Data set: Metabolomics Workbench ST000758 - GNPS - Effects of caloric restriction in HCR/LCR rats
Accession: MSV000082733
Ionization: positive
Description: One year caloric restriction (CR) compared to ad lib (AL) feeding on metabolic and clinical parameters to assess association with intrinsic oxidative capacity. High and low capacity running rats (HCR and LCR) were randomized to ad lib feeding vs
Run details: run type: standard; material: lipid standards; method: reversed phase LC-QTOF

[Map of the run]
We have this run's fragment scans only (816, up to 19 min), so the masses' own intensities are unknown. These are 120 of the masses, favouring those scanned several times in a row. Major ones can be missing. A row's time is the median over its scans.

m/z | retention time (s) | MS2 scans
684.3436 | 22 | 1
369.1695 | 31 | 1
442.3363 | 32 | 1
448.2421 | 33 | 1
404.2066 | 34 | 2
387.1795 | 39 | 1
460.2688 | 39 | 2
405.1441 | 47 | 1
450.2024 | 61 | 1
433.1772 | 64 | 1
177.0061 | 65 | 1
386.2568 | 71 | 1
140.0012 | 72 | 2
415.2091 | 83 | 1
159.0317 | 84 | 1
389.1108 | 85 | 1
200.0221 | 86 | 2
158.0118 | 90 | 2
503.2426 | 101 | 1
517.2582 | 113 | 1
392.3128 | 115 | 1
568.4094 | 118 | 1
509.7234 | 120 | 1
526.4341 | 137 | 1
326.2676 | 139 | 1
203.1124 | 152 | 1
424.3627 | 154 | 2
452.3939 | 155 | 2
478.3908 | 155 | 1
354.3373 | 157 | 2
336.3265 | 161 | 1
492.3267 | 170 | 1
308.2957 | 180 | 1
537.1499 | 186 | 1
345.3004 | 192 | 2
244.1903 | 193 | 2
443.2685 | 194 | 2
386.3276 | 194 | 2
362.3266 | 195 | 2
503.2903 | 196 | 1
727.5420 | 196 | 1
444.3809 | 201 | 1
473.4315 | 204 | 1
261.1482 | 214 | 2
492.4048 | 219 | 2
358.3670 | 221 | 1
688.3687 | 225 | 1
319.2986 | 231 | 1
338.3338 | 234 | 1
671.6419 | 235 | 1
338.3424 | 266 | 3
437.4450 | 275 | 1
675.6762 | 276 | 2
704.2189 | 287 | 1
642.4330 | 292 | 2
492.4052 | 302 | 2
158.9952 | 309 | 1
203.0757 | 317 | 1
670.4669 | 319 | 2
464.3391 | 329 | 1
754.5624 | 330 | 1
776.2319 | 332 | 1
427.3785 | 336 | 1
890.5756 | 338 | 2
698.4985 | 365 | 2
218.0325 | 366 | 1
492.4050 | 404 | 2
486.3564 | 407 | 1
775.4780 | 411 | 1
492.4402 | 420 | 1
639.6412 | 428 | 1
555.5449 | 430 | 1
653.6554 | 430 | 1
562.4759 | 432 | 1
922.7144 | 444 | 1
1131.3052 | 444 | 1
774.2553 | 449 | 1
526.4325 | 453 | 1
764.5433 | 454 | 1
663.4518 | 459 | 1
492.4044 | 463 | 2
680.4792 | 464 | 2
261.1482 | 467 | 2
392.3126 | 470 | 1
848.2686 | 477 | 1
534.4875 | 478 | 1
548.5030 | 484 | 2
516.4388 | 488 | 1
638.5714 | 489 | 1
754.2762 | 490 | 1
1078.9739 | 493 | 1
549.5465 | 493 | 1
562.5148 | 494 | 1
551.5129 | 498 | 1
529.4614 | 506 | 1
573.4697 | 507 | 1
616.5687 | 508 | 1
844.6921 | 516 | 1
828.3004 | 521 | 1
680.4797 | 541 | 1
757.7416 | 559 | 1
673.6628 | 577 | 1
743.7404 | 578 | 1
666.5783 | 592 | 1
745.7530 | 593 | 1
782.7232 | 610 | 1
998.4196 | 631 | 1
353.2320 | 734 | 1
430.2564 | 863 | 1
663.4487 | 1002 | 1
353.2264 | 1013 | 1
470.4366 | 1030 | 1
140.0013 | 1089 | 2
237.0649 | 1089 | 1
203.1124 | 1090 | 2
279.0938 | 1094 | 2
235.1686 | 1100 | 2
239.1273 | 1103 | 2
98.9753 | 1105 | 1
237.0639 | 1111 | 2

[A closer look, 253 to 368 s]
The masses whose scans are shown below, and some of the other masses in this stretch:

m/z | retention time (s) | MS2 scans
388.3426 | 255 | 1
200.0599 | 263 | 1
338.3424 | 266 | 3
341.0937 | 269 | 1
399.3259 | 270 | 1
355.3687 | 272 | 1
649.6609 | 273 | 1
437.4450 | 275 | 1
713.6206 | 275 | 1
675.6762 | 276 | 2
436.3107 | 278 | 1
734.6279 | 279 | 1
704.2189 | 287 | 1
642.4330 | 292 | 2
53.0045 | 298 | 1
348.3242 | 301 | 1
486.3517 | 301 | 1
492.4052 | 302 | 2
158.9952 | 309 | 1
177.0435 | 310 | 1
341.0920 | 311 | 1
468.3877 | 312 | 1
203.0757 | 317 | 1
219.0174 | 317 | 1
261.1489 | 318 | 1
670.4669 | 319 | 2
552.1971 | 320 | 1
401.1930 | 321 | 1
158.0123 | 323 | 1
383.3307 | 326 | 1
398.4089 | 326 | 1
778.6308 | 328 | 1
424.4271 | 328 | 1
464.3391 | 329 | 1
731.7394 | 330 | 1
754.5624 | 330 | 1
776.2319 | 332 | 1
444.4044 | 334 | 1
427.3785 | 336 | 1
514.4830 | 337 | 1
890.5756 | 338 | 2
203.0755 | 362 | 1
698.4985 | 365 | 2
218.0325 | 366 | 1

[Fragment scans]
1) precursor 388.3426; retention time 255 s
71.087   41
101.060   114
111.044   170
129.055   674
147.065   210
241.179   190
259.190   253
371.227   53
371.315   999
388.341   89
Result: Composition C22H46NO4+; not identified further. Confidence 1.00.
Peaks: 101.060 C5H9O2+; 111.044 C6H7O2+; 129.055 C6H9O3+; 147.065 C6H11O4+; 259.190 C14H27O4+; 371.315 C22H43O4+ (loss of NH3); 388.341 precursor

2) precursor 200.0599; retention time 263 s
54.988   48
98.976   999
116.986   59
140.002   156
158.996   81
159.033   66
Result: Probably not a sample metabolite as such: calcium adduct ion, CaC7H14NO3+. Confidence 0.58.

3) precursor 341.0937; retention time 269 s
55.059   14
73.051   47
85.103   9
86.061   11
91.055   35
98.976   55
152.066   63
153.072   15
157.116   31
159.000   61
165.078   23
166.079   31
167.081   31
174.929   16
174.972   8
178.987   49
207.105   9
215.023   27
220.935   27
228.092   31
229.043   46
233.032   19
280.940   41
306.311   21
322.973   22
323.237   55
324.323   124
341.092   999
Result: Small ions: 91.055 C7H7+, 86.061 C4H8NO+.

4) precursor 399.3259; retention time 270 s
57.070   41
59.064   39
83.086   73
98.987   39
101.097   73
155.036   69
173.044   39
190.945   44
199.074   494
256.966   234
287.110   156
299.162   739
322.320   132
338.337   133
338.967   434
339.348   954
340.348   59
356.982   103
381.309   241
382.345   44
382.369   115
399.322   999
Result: Small ions: 101.097 C6H13O+, 83.086 C6H11+.

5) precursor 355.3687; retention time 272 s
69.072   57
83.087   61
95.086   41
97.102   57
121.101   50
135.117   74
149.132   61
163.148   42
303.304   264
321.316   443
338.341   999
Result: Tentative composition C22H47N2O+. Confidence 0.81.
Peaks: 83.087 C6H11+; 95.086 C7H11+; 97.102 C7H13+; 121.101 C9H13+; 135.117 C10H15+; 149.132 C11H17+; 163.148 C12H19+; 338.341 C22H44NO+ (loss of NH3)

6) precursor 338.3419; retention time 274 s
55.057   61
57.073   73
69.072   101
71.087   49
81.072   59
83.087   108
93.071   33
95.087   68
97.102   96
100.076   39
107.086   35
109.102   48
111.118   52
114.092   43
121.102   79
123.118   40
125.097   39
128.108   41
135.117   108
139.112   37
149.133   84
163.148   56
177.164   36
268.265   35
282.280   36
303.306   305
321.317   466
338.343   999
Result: Composition C22H44NO+; not identified further. Confidence 1.00.
Peaks: 93.071 C7H9+; 95.087 C7H11+; 97.102 C7H13+; 100.076 C5H10NO+; 107.086 C8H11+; 109.102 C8H13+; 111.118 C8H15+; 114.092 C6H12NO+; 121.102 C9H13+; 123.118 C9H15+; 125.097 C8H13O+; 128.108 C7H14NO+; 135.117 C10H15+; 139.112 C9H15O+; 149.133 C11H17+; 163.148 C12H19+; 177.164 C13H21+; 268.265 C17H34NO+ (loss of C5H10); 282.280 C18H36NO+ (loss of C4H8); 303.306 C22H39+ (loss of H2O + NH3); 321.317 C22H41O+ (loss of NH3); 338.343 precursor

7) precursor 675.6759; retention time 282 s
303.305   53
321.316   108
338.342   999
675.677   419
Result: Composition C44H87N2O2+; not identified further. Confidence 0.98.
Peaks: 303.305 C22H39+; 321.316 C22H41O+; 338.342 C22H44NO+; 675.677 precursor

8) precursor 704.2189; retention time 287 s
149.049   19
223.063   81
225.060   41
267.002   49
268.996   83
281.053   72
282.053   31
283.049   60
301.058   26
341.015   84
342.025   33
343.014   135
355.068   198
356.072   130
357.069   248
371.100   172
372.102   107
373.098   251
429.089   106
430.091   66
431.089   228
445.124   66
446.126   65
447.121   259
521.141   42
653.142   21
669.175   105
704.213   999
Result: Candidate ion formulas, none certain: C33H38NO16+, score 0.28.

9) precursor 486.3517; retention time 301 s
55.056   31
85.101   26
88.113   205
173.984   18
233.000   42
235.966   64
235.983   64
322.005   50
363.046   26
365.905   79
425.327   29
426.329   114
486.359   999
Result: Mass differences fit C2H4O2 to 426.329. Small ions: 85.101 C6H13+.

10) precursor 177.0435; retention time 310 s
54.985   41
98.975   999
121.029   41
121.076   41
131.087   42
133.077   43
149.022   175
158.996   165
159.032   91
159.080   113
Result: Reads as metal adduct ion. Confidence 0.84.

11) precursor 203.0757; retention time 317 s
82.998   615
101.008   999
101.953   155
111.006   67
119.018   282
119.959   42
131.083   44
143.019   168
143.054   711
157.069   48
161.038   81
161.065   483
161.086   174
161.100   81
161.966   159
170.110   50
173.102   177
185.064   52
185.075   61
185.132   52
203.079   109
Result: Mass differences fit C2H2O to 161.065, C2H4O2 to 143.054.

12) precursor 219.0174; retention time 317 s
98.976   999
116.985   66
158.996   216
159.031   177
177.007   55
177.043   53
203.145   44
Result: Reads as metal adduct ion. Confidence 0.66.

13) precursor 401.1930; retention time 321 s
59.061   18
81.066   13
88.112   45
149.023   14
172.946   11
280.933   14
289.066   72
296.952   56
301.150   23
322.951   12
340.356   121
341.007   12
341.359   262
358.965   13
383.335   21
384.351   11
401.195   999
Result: Tentative composition C21H30NaO6+.

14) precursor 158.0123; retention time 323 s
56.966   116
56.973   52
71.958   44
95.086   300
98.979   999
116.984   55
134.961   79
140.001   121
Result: Reads as inorganic or metal-containing ion. Confidence 0.80.

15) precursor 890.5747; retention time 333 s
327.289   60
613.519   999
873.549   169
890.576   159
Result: C46H85NO13P+; most likely C46H81O13P as [M+NH4]+. No structure assigned. Confidence 0.99. Class: Glycerophospholipids.
Peaks: 327.289 C20H39O3+; 613.519 C40H69O4+; 873.549 C46H82O13P+ (loss of NH3); 890.576 precursor

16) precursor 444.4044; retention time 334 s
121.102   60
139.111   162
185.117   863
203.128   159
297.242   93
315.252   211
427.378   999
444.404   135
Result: Composition C26H54NO4+; not identified further. Confidence 1.00.
Peaks: 121.102 C9H13+; 139.111 C9H15O+; 185.117 C10H17O3+; 203.128 C10H19O4+; 315.252 C18H35O4+; 427.378 C26H51O4+ (loss of NH3); 444.404 precursor

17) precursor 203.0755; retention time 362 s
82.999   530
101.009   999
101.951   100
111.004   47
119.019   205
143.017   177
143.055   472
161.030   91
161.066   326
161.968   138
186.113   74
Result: Mass differences fit C2H2O to 161.066, C2H4O2 to 143.055.

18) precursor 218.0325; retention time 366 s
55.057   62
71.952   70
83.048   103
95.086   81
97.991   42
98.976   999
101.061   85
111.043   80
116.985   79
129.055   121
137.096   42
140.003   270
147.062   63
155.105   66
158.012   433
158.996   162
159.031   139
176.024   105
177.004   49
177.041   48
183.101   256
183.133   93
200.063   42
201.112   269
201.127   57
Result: Probably not a sample metabolite as such: calcium adduct ion, CaC6H12NO5+. Confidence 0.62.

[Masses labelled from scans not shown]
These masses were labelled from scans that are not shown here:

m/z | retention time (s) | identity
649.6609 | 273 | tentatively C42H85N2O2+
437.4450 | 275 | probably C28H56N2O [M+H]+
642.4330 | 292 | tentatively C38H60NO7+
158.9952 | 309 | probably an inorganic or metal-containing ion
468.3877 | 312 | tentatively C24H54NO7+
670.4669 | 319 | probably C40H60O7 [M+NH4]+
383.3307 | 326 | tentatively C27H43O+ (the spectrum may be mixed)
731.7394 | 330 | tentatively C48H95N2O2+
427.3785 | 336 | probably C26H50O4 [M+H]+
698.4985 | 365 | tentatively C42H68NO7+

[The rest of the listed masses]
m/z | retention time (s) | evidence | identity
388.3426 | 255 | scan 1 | C22H46NO4+
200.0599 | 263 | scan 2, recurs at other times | probably a calcium adduct ion (perhaps background, or a peak's tail)
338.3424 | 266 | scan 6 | C22H44NO+
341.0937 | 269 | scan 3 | not assigned
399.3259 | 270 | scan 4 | not assigned
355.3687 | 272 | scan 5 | tentatively C22H47N2O+
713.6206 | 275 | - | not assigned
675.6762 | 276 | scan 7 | C44H87N2O2+
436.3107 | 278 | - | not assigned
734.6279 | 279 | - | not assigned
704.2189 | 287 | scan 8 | not assigned
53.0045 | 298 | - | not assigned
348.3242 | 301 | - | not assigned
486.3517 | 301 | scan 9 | not assigned
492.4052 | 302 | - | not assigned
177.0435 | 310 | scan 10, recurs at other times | probably a metal adduct ion (perhaps background, or a peak's tail)
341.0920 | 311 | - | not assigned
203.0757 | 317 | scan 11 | not assigned
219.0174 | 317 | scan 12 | probably a metal adduct ion
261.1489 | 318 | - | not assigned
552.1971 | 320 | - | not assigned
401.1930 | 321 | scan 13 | tentatively C21H30NaO6+
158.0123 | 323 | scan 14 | probably an inorganic or metal-containing ion
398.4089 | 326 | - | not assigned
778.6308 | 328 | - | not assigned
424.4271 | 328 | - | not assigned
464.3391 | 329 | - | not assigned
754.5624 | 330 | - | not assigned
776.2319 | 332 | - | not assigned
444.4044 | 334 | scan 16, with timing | probably [M+NH4]+ of the molecule that gives 427.3785 (C26H50O4)
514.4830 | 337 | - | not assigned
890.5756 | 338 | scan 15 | probably C46H81O13P [M+NH4]+
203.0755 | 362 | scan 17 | not assigned
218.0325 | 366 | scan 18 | probably a calcium adduct ion

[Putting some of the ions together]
- At 336 s, 2 masses probably come from one molecule, C26H50O4: 427.3785 [M+H]+ and 444.4044 [M+NH4]+.